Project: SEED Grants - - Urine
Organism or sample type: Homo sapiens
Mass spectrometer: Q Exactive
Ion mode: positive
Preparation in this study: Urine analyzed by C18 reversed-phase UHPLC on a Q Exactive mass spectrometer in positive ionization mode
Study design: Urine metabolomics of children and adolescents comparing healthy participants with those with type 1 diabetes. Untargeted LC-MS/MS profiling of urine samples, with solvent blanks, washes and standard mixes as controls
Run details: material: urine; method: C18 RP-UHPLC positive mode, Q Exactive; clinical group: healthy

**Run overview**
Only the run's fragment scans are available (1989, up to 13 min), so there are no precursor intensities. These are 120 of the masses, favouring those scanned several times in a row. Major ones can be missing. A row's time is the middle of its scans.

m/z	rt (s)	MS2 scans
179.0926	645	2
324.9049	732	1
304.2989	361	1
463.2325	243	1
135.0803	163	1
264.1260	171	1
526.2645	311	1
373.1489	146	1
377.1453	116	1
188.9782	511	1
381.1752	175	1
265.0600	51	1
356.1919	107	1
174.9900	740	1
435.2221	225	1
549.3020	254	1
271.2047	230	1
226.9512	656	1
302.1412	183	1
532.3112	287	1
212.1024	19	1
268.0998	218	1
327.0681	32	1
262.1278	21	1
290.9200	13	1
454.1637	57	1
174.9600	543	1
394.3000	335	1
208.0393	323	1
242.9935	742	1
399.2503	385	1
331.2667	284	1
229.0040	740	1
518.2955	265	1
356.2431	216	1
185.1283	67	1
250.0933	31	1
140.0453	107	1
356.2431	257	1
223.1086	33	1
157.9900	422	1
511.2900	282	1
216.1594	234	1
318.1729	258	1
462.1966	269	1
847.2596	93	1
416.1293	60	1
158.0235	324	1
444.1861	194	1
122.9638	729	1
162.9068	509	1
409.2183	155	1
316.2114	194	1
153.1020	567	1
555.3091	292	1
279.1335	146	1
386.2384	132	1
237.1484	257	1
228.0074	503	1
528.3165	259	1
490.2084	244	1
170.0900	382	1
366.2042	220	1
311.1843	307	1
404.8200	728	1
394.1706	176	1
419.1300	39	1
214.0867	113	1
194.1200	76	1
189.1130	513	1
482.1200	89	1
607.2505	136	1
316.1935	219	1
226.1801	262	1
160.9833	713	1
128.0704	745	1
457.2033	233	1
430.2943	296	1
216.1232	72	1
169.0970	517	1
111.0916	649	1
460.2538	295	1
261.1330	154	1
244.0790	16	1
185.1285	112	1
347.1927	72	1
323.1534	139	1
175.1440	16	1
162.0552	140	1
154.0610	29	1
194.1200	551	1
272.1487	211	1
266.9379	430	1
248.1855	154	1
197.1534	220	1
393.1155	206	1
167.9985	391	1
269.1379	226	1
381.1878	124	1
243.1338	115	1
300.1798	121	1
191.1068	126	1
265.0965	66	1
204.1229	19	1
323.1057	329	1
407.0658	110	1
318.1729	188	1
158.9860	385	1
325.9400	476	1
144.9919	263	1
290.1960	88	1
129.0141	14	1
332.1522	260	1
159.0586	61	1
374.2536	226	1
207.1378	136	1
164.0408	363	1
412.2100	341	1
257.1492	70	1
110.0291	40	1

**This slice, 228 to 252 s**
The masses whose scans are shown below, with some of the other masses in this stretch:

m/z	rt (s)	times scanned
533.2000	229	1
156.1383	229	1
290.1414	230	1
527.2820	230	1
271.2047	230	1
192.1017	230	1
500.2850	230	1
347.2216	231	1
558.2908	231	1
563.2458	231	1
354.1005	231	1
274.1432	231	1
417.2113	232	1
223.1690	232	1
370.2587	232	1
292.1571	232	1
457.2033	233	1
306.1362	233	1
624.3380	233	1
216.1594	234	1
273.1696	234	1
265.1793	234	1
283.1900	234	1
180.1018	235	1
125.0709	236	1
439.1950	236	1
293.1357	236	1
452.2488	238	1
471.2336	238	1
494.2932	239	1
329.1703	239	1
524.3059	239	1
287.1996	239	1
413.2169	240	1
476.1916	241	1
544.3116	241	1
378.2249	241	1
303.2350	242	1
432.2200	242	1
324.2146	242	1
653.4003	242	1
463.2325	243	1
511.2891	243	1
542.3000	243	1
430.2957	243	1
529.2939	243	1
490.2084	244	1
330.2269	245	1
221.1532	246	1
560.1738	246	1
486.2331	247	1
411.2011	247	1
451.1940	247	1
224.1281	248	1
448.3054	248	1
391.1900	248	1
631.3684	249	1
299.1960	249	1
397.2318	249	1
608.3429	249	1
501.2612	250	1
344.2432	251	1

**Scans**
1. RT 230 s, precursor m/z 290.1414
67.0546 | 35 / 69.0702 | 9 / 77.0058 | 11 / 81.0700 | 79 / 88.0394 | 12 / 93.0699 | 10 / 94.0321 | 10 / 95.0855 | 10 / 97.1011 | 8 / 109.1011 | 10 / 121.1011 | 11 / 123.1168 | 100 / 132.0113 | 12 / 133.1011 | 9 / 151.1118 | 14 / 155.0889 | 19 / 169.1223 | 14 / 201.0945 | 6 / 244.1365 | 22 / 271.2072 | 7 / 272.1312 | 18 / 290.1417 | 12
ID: Likely formula C13H23NO4S ([M+H]+, ion C13H24NO4S+). Likely class: Carboxylic acids and derivatives.
Peak formulas, by exact mass:
  290.1417 = C13H24NO4S+ (precursor)
  272.1312 = C13H22NO3S+ (H2O lost)
  244.1365 = C12H22NO2S+ (CH2O2 lost)
  201.0945 = C10H17O2S+ (C3H7NO2 lost)
  169.1223 = C10H17O2+
  155.0889 = C9H15S+
  151.1118 = C10H15O+
  133.1011 = C10H13+
  132.0113 = C4H6NO2S+
  123.1168 = C9H15+
  121.1011 = C9H13+
  109.1011 = C8H13+
  97.1011 = C7H13+
  95.0855 = C7H11+
  94.0321 = C2H8NOS+
  93.0699 = C7H9+
  88.0394 = C3H6NO2+
  81.0700 = C6H9+
  77.0058 = C2H5OS+
  69.0702 = C5H9+
  67.0546 = C5H7+

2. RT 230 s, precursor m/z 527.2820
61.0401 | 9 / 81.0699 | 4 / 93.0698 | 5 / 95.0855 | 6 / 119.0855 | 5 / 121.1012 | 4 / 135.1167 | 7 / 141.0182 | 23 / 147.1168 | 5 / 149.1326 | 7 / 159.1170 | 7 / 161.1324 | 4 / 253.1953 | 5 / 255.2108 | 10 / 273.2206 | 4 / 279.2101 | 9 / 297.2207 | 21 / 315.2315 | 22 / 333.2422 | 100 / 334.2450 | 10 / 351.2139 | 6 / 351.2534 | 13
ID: Likely formula C27H42O10 ([M+H]+, ion C27H43O10+).
Peak formulas, by exact mass:
  351.2534 = C21H35O4+
  333.2422 = C21H33O3+
  315.2315 = C21H31O2+
  297.2207 = C21H29O+
  279.2101 = C21H27+
  273.2206 = C19H29O+
  255.2108 = C19H27+
  253.1953 = C19H25+
  161.1324 = C12H17+
  159.1170 = C12H15+
  149.1326 = C11H17+
  147.1168 = C11H15+
  141.0182 = C6H5O4+
  135.1167 = C10H15+
  121.1012 = C9H13+
  119.0855 = C9H11+
  95.0855 = C7H11+
  93.0698 = C7H9+
  81.0699 = C6H9+
Chance of each structure for C27H42O10 [M+H]+:
  0.08 CC12CC(=O)C3C(CCC4CC(OC5OC(C(=O)O)C(O)C(O)C5O)CCC43C)C1CCC2C(O)CO
  0.04 CC12CCC(O)CC1CCC1C2CCC2(C)C1CCC2(O)C(=O)COC1OC(C(=O)O)C(O)C(O)C1O
  0.88 something else

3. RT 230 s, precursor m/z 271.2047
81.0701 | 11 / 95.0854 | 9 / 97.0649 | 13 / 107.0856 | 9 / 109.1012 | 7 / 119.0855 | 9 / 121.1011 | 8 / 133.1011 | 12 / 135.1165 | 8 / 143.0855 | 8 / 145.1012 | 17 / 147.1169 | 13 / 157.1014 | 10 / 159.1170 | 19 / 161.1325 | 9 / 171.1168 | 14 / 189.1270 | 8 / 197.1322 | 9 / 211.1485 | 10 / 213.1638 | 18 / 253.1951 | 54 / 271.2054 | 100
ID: Ion formula C19H27O+; adduct and structure open.
Peak formulas, by exact mass:
  271.2054 = C19H27O+ (precursor)
  253.1951 = C19H25+ (H2O lost)
  213.1638 = C16H21+ (C3H6O lost)
  211.1485 = C16H19+ (C3H8O lost)
  197.1322 = C15H17+ (C4H10O lost)
  189.1270 = C13H17O+ (C6H10 lost)
  171.1168 = C13H15+
  161.1325 = C12H17+
  159.1170 = C12H15+
  157.1014 = C12H13+
  147.1169 = C11H15+
  145.1012 = C11H13+
  143.0855 = C11H11+
  135.1165 = C10H15+
  133.1011 = C10H13+
  121.1011 = C9H13+
  119.0855 = C9H11+
  109.1012 = C8H13+
  107.0856 = C8H11+
  97.0649 = C6H9O+
  95.0854 = C7H11+
  81.0701 = C6H9+

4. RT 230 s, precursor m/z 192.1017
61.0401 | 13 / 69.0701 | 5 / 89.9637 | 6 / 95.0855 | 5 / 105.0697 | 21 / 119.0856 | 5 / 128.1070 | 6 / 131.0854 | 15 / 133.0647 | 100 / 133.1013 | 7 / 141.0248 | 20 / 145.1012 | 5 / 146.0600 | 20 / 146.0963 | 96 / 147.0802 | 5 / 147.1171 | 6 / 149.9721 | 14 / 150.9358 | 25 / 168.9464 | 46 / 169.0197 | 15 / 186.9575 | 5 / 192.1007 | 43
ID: Ion formula C11H14NO2+; adduct and structure open.
Peak formulas, by exact mass:
  192.1007 = C11H14NO2+ (precursor)
  147.0802 = C10H11O+ (CH3NO lost)
  146.0963 = C10H12N+ (CH2O2 lost)
  146.0600 = C9H8NO+ (C2H6O lost)
  133.1013 = C10H13+ (CHNO2 lost)
  133.0647 = C9H9O+ (C2H5NO lost)
  131.0854 = C10H11+ (CH3NO2 lost)
  119.0856 = C9H11+ (C2H3NO2 lost)
  105.0697 = C8H9+ (C3H5NO2 lost)
  95.0855 = C7H11+ (C4H3NO2 lost)
  69.0701 = C5H9+

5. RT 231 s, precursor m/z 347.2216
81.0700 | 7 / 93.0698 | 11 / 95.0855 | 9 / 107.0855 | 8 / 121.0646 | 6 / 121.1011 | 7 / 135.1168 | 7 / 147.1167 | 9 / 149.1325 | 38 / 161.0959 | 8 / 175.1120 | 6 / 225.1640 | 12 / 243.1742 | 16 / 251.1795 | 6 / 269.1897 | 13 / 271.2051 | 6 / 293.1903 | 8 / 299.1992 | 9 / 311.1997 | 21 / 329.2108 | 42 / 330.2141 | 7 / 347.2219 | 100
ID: Ion formula C21H31O4+; adduct and structure open. Likely class: Steroids and steroid derivatives.
Peak formulas, by exact mass:
  347.2219 = C21H31O4+ (precursor)
  329.2108 = C21H29O3+ (H2O lost)
  311.1997 = C21H27O2+ (2 H2O lost)
  299.1992 = C20H27O2+ (CH4O2 lost)
  293.1903 = C21H25O+ (3 H2O lost)
  271.2051 = C19H27O+ (C2H4O3 lost)
  269.1897 = C19H25O+ (C2H6O3 lost)
  251.1795 = C19H23+
  243.1742 = C17H23O+
  225.1640 = C17H21+
  175.1120 = C12H15O+
  161.0959 = C11H13O+
  149.1325 = C11H17+
  147.1167 = C11H15+
  135.1168 = C10H15+
  121.1011 = C9H13+
  121.0646 = C8H9O+
  107.0855 = C8H11+
  95.0855 = C7H11+
  93.0698 = C7H9+
  81.0700 = C6H9+

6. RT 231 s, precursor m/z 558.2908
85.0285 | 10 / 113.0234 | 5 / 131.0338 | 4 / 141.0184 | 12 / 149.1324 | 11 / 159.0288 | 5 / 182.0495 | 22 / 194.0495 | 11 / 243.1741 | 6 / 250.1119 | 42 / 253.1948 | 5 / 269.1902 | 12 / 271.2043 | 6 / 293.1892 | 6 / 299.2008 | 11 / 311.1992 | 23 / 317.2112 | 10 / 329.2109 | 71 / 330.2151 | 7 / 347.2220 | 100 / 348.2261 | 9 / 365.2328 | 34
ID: Likely formula C27H40O11 ([M+NH4]+, ion C27H44NO11+). Likely class: Steroids and steroid derivatives.
Peak formulas, by exact mass:
  365.2328 = C21H33O5+
  347.2220 = C21H31O4+
  329.2109 = C21H29O3+
  317.2112 = C20H29O3+
  299.2008 = C20H27O2+
  293.1892 = C21H25O+
  269.1902 = C19H25O+
  253.1948 = C19H25+
  243.1741 = C17H23O+
  159.0288 = C6H7O5+
  149.1324 = C11H17+
  141.0184 = C6H5O4+
  131.0338 = C5H7O4+
  113.0234 = C5H5O3+
  85.0285 = C4H5O2+
Chance of each structure for C27H40O11 [M+NH4]+:
  0.30 CC12CCC(OC3OC(C(=O)O)C(O)C(O)C3O)CC1CCC1C2C(=O)CC2(C)C1CCC2(O)C(=O)CO
  0.19 CC12CCC(O)CC1CCC1C2C(=O)CC2(C)C1CCC2(O)C(=O)COC1OC(C(=O)O)C(O)C(O)C1O
  0.51 something else

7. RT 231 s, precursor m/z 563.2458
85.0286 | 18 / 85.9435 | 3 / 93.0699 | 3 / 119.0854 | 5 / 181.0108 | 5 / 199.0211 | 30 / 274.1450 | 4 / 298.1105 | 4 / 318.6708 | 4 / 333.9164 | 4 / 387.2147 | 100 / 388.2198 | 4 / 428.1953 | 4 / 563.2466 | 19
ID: Comes out with scan 6, and together they fit one molecule, C27H40O11, as [M+NH4]+ there and [M+Na]+ here. So this ion is probably C27H40NaO11+.
Peak formulas, by exact mass:
  563.2466 = C27H40NaO11+ (precursor)
  387.2147 = C21H32NaO5+
  199.0211 = C6H8NaO6+
  181.0108 = C6H6NaO5+
  119.0854 = C9H11+
  85.0286 = C4H5O2+
Chance of each structure for C27H40O11 [M+Na]+:
  0.16 Tetrahydroaldosterone-3-glucuronide, CC12CCC(OC3OC(C(=O)O)C(O)C(O)C3O)CC1CCC1C2C2CC3(C(O)O2)C(C(=O)CO)CCC13
  0.12 CC12CCC(O)CC1CCC1C2C(=O)CC2(C)C1CCC2(O)C(=O)COC1OC(C(=O)O)C(O)C(O)C1O
  0.72 something else

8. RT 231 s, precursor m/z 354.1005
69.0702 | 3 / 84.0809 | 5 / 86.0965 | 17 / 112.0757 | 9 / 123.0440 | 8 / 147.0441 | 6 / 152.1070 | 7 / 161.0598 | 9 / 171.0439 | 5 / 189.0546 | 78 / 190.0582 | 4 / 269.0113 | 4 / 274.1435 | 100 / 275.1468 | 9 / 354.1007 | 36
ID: Likely formula C16H19NO6S ([M+H]+, ion C16H20NO6S+).
Peak formulas, by exact mass:
  354.1007 = C16H20NO6S+ (precursor)
  274.1435 = C16H20NO3+ (SO3 lost)
  189.0546 = C11H9O3+
  171.0439 = C11H7O2+
  161.0598 = C10H9O2+
  152.1070 = C9H14NO+
  147.0441 = C9H7O2+
  123.0440 = C7H7O2+
  112.0757 = C6H10NO+
  86.0965 = C5H12N+
  84.0809 = C5H10N+
Chance of each structure for C16H19NO6S [M+H]+:
  0.08 O=C(C=CC=Cc1ccc(O)c(OS(=O)(=O)O)c1)N1CCCCC1 (in silico)
  0.07 O=C(C=CC=Cc1ccc(OS(=O)(=O)O)c(O)c1)N1CCCCC1 (in silico)
  0.85 something else

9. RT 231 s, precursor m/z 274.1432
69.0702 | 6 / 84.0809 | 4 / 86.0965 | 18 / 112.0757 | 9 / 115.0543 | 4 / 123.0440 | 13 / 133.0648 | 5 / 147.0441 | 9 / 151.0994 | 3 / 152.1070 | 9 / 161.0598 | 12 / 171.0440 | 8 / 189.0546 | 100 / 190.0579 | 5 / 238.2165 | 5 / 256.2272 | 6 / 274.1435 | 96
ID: Ion formula C16H20NO3+; adduct and structure open. Likely class: Piperidines.
Peak formulas, by exact mass:
  274.1435 = C16H20NO3+ (precursor)
  189.0546 = C11H9O3+ (C5H11N lost)
  171.0440 = C11H7O2+
  161.0598 = C10H9O2+
  152.1070 = C9H14NO+
  147.0441 = C9H7O2+
  133.0648 = C9H9O+
  123.0440 = C7H7O2+
  112.0757 = C6H10NO+
  86.0965 = C5H12N+
  84.0809 = C5H10N+
  69.0702 = C5H9+

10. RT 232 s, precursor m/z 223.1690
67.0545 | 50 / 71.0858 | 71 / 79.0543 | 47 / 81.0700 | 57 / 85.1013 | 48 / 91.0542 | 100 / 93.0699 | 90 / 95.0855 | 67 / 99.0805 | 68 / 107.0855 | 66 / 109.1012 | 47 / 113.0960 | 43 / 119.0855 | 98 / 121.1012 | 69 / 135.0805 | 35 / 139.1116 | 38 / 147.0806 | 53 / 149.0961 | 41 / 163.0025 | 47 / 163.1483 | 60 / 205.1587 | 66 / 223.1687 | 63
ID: Ion formula C14H23O2+; adduct and structure open.
Peak formulas, by exact mass:
  223.1687 = C14H23O2+ (precursor)
  205.1587 = C14H21O+ (H2O lost)
  163.1483 = C12H19+ (C2H4O2 lost)
  149.0961 = C10H13O+ (C4H10O lost)
  139.1116 = C9H15O+ (C5H8O lost)
  135.0805 = C9H11O+ (C5H12O lost)
  121.1012 = C9H13+
  119.0855 = C9H11+
  113.0960 = C7H13O+
  109.1012 = C8H13+
  107.0855 = C8H11+
  99.0805 = C6H11O+
  95.0855 = C7H11+
  93.0699 = C7H9+
  91.0542 = C7H7+
  85.1013 = C6H13+
  81.0700 = C6H9+
  79.0543 = C6H7+
  71.0858 = C5H11+
  67.0545 = C5H7+

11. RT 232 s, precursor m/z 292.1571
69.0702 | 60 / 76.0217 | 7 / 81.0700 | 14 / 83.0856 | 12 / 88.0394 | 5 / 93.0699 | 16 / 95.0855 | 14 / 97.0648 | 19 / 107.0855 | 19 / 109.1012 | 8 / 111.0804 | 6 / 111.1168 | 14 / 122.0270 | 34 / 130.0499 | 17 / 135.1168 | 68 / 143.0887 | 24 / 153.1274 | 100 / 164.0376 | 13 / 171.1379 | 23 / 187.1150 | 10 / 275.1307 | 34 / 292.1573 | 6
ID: Ion formula C13H26NO4S+; adduct and structure open. Likely class: Carboxylic acids and derivatives.
Peak formulas, by exact mass:
  292.1573 = C13H26NO4S+ (precursor)
  275.1307 = C13H23O4S+ (NH3 lost)
  187.1150 = C10H19OS+
  171.1379 = C10H19O2+
  164.0376 = C5H10NO3S+
  153.1274 = C10H17O+
  143.0887 = C8H15S+
  135.1168 = C10H15+
  130.0499 = C5H8NO3+
  122.0270 = C3H8NO2S+
  111.1168 = C8H15+
  111.0804 = C7H11O+
  109.1012 = C8H13+
  107.0855 = C8H11+
  97.0648 = C6H9O+
  95.0855 = C7H11+
  93.0699 = C7H9+
  88.0394 = C3H6NO2+
  83.0856 = C6H11+
  81.0700 = C6H9+
  76.0217 = C2H6NS+
  69.0702 = C5H9+

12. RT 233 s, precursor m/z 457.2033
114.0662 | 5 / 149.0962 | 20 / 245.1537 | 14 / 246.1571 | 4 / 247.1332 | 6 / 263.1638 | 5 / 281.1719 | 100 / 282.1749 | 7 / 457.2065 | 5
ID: Best ion formula, uncertain: C20H34NaO10+. This ion alone may not settle the call.
Peak formulas, by exact mass:
  457.2065 = C20H34NaO10+ (precursor)
  281.1719 = C14H26NaO4+
  263.1638 = C16H23O3+
  247.1332 = C15H19O3+
  245.1537 = C16H21O2+
  149.0962 = C10H13O+

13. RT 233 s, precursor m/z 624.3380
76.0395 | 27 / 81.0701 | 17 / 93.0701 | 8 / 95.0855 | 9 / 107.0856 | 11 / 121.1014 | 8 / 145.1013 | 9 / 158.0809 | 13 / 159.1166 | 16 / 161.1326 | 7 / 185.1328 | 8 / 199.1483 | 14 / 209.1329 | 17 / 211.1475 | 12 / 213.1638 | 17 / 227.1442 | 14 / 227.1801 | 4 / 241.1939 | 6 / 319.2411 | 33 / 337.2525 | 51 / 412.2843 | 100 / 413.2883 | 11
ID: Tentatively CC(CCC(=O)NCC(=O)O)C1CCC2C3C(O)CC4CC(OC5OC(C(=O)O)C(O)C(O)C5O)CCC4(C)C3CC(O)C12C or a related isomer (C32H51NO12, [M+H-H2O]+). Likely class: Steroids and steroid derivatives.
Peak formulas, by exact mass:
  412.2843 = C26H38NO3+
  337.2525 = C24H33O+
  319.2411 = C24H31+
  227.1801 = C17H23+
  213.1638 = C16H21+
  211.1475 = C16H19+
  209.1329 = C16H17+
  199.1483 = C15H19+
  185.1328 = C14H17+
  161.1326 = C12H17+
  159.1166 = C12H15+
  158.0809 = C7H12NO3+
  145.1013 = C11H13+
  121.1014 = C9H13+
  107.0856 = C8H11+
  95.0855 = C7H11+
  93.0701 = C7H9+
  81.0701 = C6H9+
  76.0395 = C2H6NO2+
Chance of each structure for C32H51NO12 [M+H-H2O]+:
  0.12 CC(CCC(=O)NCC(=O)O)C1CCC2C3C(O)CC4CC(OC5OC(C(=O)O)C(O)C(O)C5O)CCC4(C)C3CC(O)C12C
  0.06 CC(CCC(=O)NCC(=O)O)C1CCC2C3C(O)CC4CC(O)CCC4(C)C3CC(OC3OC(C(=O)O)C(O)C(O)C3O)C12C (in silico)
  0.05 CC(CCC(=O)NCC(=O)O)C1CCC2C3CCC4CC(OC5OC(C(=O)O)C(O)C(O)C5O)CC(O)C4(C)C3CC(O)C12C
  0.77 something else

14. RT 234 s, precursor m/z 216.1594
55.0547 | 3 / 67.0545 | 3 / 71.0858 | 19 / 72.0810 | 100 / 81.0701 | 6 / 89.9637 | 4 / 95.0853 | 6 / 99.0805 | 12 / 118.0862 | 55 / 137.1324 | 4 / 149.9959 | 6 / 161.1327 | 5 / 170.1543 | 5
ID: Likely formula C11H21NO3 ([M+H]+, ion C11H22NO3+). Likely class: Carboxylic acids and derivatives.
Peak formulas, by exact mass:
  170.1543 = C10H20NO+ (CH2O2 lost)
  137.1324 = C10H17+ (CH5NO3 lost)
  118.0862 = C5H12NO2+ (C6H10O lost)
  99.0805 = C6H11O+
  95.0853 = C7H11+
  81.0701 = C6H9+
  72.0810 = C4H10N+
  71.0858 = C5H11+

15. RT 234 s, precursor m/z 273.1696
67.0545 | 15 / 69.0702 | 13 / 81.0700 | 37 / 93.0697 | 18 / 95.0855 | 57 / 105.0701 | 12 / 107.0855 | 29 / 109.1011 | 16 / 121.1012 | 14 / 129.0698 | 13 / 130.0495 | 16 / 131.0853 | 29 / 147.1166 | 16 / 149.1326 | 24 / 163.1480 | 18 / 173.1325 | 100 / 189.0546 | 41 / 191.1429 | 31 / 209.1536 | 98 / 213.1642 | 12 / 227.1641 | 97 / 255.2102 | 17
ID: Likely formula C14H24O5 ([M+H]+, ion C14H25O5+).
Peak formulas, by exact mass:
  227.1641 = C13H23O3+ (CH2O2 lost)
  209.1536 = C13H21O2+ (CH2O2 + H2O lost)
  191.1429 = C13H19O+
  173.1325 = C13H17+
  163.1480 = C12H19+
  149.1326 = C11H17+
  147.1166 = C11H15+
  131.0853 = C10H11+
  129.0698 = C10H9+
  121.1012 = C9H13+
  109.1011 = C8H13+
  107.0855 = C8H11+
  105.0701 = C8H9+
  95.0855 = C7H11+
  93.0697 = C7H9+
  81.0700 = C6H9+
  69.0702 = C5H9+
  67.0545 = C5H7+
Chance of each structure for C14H24O5 [M+H]+:
  0.13 2-oxotetradecanedioic acid, O=C(O)CCCCCCCCCCCC(=O)C(=O)O
  0.87 something else

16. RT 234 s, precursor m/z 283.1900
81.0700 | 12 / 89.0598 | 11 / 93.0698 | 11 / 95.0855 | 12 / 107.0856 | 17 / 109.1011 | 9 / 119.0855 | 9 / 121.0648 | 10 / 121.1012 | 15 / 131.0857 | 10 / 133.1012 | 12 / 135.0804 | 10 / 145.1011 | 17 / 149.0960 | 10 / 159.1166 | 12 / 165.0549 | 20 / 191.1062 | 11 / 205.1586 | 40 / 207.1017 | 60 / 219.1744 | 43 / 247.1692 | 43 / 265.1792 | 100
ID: Ion formula C16H27O4+; adduct and structure open.
Peak formulas, by exact mass:
  265.1792 = C16H25O3+ (H2O lost)
  247.1692 = C16H23O2+ (2 H2O lost)
  219.1744 = C15H23O+ (CH2O2 + H2O lost)
  205.1586 = C14H21O+ (C2H6O3 lost)
  149.0960 = C10H13O+
  145.1011 = C11H13+
  135.0804 = C9H11O+
  133.1012 = C10H13+
  131.0857 = C10H11+
  121.1012 = C9H13+
  121.0648 = C8H9O+
  119.0855 = C9H11+
  109.1011 = C8H13+
  107.0856 = C8H11+
  95.0855 = C7H11+
  93.0698 = C7H9+
  81.0700 = C6H9+

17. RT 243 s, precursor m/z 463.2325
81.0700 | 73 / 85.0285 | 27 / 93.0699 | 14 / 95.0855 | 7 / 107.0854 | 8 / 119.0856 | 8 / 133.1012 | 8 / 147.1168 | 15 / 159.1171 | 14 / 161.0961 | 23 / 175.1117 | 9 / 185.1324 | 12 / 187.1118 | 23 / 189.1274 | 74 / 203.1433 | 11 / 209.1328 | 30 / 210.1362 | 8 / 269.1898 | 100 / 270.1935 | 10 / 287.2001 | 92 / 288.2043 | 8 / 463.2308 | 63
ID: Likely formula C25H34O8 ([M+H]+, ion C25H35O8+).
Peak formulas, by exact mass:
  463.2308 = C25H35O8+ (precursor)
  287.2001 = C19H27O2+
  269.1898 = C19H25O+
  209.1328 = C16H17+
  203.1433 = C14H19O+
  189.1274 = C13H17O+
  187.1118 = C13H15O+
  185.1324 = C14H17+
  175.1117 = C12H15O+
  161.0961 = C11H13O+
  159.1171 = C12H15+
  147.1168 = C11H15+
  133.1012 = C10H13+
  119.0856 = C9H11+
  107.0854 = C8H11+
  95.0855 = C7H11+
  93.0699 = C7H9+
  85.0285 = C4H5O2+
  81.0700 = C6H9+
Chance of each structure for C25H34O8 [M+H]+:
  0.07 6-dehydrotestosterone 17-glucosiduronic acid, CC12CCC(=O)C=C1C=CC1C2CCC2(C)C(OC3OC(C(=O)O)C(O)C(O)C3O)CCC12
  0.05 CC12CCC3C(CC=C4C=C(OC5OC(C(=O)O)C(O)C(O)C5O)CCC43C)C1CCC2=O
  0.88 something else

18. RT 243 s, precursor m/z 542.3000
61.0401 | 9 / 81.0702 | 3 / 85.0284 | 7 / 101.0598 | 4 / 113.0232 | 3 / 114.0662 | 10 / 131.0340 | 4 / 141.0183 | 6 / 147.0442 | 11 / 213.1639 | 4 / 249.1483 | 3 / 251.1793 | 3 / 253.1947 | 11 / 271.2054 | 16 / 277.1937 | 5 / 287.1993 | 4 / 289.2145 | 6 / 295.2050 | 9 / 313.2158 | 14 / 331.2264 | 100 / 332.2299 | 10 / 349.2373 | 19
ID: Fragments with one fitting formula: 141.0183 C6H5O4+, 114.0662 C4H8N3O+, 85.0284 C4H5O2+. Candidate ion formulas, none certain: C25H44N5O6S+ 0.15.

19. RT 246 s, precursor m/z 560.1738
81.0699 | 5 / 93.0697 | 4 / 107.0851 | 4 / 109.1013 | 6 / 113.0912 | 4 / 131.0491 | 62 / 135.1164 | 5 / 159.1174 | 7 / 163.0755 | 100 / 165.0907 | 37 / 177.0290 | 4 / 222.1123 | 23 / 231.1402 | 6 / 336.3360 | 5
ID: Fragments with one fitting formula: 159.1174 C12H15+, 109.1013 C8H13+, 81.0699 C6H9+. Candidate ion formulas, none certain: C27H30NO12+ 0.15.

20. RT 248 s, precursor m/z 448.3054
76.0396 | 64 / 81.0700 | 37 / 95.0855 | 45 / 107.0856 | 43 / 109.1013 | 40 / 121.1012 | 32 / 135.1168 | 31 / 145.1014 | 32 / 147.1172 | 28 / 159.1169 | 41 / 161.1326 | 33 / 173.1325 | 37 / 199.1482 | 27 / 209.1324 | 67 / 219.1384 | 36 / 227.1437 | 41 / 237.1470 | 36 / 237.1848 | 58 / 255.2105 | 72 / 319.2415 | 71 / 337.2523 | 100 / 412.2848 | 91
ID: Ion formula C26H42NO5+; adduct and structure open.
Peak formulas, by exact mass:
  412.2848 = C26H38NO3+ (2 H2O lost)
  337.2523 = C24H33O+
  319.2415 = C24H31+
  255.2105 = C19H27+
  237.1848 = C15H25O2+
  227.1437 = C16H19O+
  219.1384 = C14H19O2+
  209.1324 = C16H17+
  199.1482 = C15H19+
  173.1325 = C13H17+
  161.1326 = C12H17+
  159.1169 = C12H15+
  147.1172 = C11H15+
  145.1014 = C11H13+
  135.1168 = C10H15+
  121.1012 = C9H13+
  109.1013 = C8H13+
  107.0856 = C8H11+
  95.0855 = C7H11+
  81.0700 = C6H9+
  76.0396 = C2H6NO2+

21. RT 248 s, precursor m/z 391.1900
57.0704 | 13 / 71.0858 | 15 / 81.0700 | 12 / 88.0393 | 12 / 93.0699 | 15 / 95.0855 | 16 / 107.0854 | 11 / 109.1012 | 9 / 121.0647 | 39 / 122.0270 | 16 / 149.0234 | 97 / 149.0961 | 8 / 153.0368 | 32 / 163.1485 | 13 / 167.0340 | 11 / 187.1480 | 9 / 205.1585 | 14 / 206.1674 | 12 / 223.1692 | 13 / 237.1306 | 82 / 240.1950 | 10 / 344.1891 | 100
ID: Fragments with one fitting formula: 163.1485 C12H19+, 149.0961 C10H13O+, 121.0647 C8H9O+, 109.1012 C8H13+, 107.0854 C8H11+, 95.0855 C7H11+, 93.0699 C7H9+, 88.0393 C3H6NO2+, 81.0700 C6H9+, 71.0858 C5H11+, 57.0704 C4H9+. Candidate ion formulas, none certain: C17H31N2O6S+ 0.15.

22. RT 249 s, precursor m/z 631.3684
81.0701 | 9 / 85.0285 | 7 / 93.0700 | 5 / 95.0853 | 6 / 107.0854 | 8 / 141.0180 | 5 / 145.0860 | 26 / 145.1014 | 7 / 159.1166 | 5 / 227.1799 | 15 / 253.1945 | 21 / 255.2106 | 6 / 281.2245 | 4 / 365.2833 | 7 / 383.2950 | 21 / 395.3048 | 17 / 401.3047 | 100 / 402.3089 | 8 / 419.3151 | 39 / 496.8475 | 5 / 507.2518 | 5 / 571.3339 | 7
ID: Likely formula C32H54O12 ([M+H]+, ion C32H55O12+). Likely class: Steroids and steroid derivatives.
Peak formulas, by exact mass:
  419.3151 = C26H43O4+
  401.3047 = C26H41O3+
  255.2106 = C19H27+
  253.1945 = C19H25+
  227.1799 = C17H23+
  159.1166 = C12H15+
  145.1014 = C11H13+
  145.0860 = C7H13O3+
  141.0180 = C6H5O4+
  107.0854 = C8H11+
  95.0853 = C7H11+
  93.0700 = C7H9+
  85.0285 = C4H5O2+
  81.0701 = C6H9+

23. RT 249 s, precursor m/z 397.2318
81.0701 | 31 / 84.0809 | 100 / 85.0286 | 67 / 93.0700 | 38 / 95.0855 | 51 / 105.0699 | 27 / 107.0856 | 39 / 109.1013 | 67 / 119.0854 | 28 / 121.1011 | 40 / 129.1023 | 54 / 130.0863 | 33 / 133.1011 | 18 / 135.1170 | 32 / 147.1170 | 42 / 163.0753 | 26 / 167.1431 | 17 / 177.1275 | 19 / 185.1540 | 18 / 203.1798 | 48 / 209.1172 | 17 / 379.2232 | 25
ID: Best ion formula, uncertain: C20H33N2O6+. This scan alone may not settle the call.
Peak formulas, by exact mass:
  379.2232 = C20H31N2O5+ (H2O lost)
  209.1172 = C12H17O3+
  203.1798 = C15H23+
  185.1540 = C11H21O2+
  177.1275 = C12H17O+
  167.1431 = C11H19O+
  163.0753 = C10H11O2+
  147.1170 = C11H15+
  135.1170 = C10H15+
  133.1011 = C10H13+
  130.0863 = C6H12NO2+
  129.1023 = C6H13N2O+
  121.1011 = C9H13+
  119.0854 = C9H11+
  109.1013 = C8H13+
  107.0856 = C8H11+
  105.0699 = C8H9+
  95.0855 = C7H11+
  93.0700 = C7H9+
  85.0286 = C4H5O2+
  84.0809 = C5H10N+
  81.0701 = C6H9+

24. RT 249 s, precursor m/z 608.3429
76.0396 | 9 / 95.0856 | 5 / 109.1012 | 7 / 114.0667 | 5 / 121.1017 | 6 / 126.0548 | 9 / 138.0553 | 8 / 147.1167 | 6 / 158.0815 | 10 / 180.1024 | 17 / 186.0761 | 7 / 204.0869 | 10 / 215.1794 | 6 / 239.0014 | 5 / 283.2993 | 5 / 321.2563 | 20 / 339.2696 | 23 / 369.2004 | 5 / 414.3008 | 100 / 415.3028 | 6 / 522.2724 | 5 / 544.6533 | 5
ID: Best ion formula, uncertain: C32H50NO10+.
Peak formulas, by exact mass:
  414.3008 = C26H40NO3+
  339.2696 = C24H35O+
  321.2563 = C24H33+
  283.2993 = C19H39O+
  215.1794 = C16H23+
  204.0869 = C8H14NO5+
  186.0761 = C8H12NO4+
  180.1024 = C10H14NO2+
  158.0815 = C7H12NO3+
  147.1167 = C11H15+
  138.0553 = C7H8NO2+
  126.0548 = C6H8NO2+
  121.1017 = C9H13+
  109.1012 = C8H13+
  95.0856 = C7H11+
  76.0396 = C2H6NO2+
Chance of each structure for C32H51NO11 [M+H-H2O]+:
  0.21 Glycochenodeoxycholic acid 3-glucuronide, CC(CCC(=O)NCC(=O)O)C1CCC2C3C(O)CC4CC(OC5OC(C(=O)O)C(O)C(O)C5O)CCC4(C)C3CCC12C
  0.79 something else

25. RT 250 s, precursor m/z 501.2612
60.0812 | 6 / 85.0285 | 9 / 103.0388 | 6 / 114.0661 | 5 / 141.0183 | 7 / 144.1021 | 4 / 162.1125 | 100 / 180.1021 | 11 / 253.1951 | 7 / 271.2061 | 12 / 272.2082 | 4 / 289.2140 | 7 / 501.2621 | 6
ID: Fragments with one fitting formula: 162.1125 C7H16NO3+, 141.0183 C6H5O4+, 114.0661 C4H8N3O+, 103.0388 C4H7O3+, 85.0285 C4H5O2+, 60.0812 C3H10N+.

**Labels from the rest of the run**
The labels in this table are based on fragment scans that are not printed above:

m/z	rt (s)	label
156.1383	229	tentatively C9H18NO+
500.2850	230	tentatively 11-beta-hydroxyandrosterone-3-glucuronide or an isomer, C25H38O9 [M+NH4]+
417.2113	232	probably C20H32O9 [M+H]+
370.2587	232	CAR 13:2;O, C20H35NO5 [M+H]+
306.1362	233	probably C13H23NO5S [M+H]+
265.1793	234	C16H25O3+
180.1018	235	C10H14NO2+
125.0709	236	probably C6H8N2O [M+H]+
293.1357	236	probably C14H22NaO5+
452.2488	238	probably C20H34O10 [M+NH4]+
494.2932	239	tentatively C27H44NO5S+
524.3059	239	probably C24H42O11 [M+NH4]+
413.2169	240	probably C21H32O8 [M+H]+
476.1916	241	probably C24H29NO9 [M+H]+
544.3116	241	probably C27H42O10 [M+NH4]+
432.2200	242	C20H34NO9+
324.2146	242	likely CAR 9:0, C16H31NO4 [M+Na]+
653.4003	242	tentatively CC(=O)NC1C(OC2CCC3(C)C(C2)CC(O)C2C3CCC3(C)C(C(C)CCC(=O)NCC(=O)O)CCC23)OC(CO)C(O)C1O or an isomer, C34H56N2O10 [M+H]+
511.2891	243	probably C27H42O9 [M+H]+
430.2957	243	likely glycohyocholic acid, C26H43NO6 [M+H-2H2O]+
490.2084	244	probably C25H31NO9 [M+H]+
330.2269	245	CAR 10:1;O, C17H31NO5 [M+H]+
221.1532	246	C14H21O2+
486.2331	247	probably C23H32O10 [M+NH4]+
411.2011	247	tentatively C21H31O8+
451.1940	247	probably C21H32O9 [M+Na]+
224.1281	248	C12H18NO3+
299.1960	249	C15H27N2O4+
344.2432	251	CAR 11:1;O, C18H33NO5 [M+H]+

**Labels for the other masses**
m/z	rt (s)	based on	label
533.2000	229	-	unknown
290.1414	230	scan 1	probably C13H23NO4S [M+H]+
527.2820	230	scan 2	probably C27H42O10 [M+H]+
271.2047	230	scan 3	C19H27O+
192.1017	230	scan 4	C11H14NO2+
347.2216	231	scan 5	C21H31O4+
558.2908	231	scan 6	probably C27H40O11 [M+NH4]+
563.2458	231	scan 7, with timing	probably [M+Na]+ of the molecule that gives 558.2908 (C27H40O11)
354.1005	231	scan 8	probably C16H19NO6S [M+H]+
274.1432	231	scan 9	C16H20NO3+
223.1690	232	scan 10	C14H23O2+
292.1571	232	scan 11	C13H26NO4S+
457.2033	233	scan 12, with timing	probably [M+Na]+ of the molecule that gives 452.2488 (C20H34O10)
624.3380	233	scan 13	tentatively CC(CCC(=O)NCC(=O)O)C1CCC2C3C(O)CC4CC(OC5OC(C(=O)O)C(O)C(O)C5O)CCC4(C)C3CC(O)C12C or an isomer, C32H51NO12 [M+H-H2O]+
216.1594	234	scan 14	probably C11H21NO3 [M+H]+
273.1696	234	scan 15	probably C14H24O5 [M+H]+
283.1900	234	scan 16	C16H27O4+
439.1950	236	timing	probably [M+Na]+ of the molecule that gives 417.2113 (C20H32O9)
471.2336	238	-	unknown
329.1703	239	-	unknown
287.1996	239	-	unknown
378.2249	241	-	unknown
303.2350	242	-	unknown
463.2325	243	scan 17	probably C25H34O8 [M+H]+
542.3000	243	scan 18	unknown
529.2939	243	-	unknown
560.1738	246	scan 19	unknown
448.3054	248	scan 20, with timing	probably [M+H-H2O]+ of the molecule that gives 430.2957 (likely glycohyocholic acid)
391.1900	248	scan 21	unknown
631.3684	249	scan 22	probably C32H54O12 [M+H]+
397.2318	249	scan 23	tentatively C20H33N2O6+
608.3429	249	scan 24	tentatively C32H50NO10+
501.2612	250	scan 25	unknown

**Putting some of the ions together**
- At 231 s, 2 masses probably come from one molecule, C27H40O11: 558.2908 [M+NH4]+ and 563.2458 [M+Na]+.
- At 232 s, 2 masses probably come from one molecule, C20H32O9: 417.2113 [M+H]+ and 439.1950 [M+Na]+.
- At 238 s, 2 masses probably come from one molecule, C20H34O10: 452.2488 [M+NH4]+ and 457.2033 [M+Na]+.
- At 243 s, 2 masses probably come from one molecule, likely glycohyocholic acid (C26H43NO6): 430.2957 [M+H-2H2O]+ and 448.3054 [M+H-H2O]+.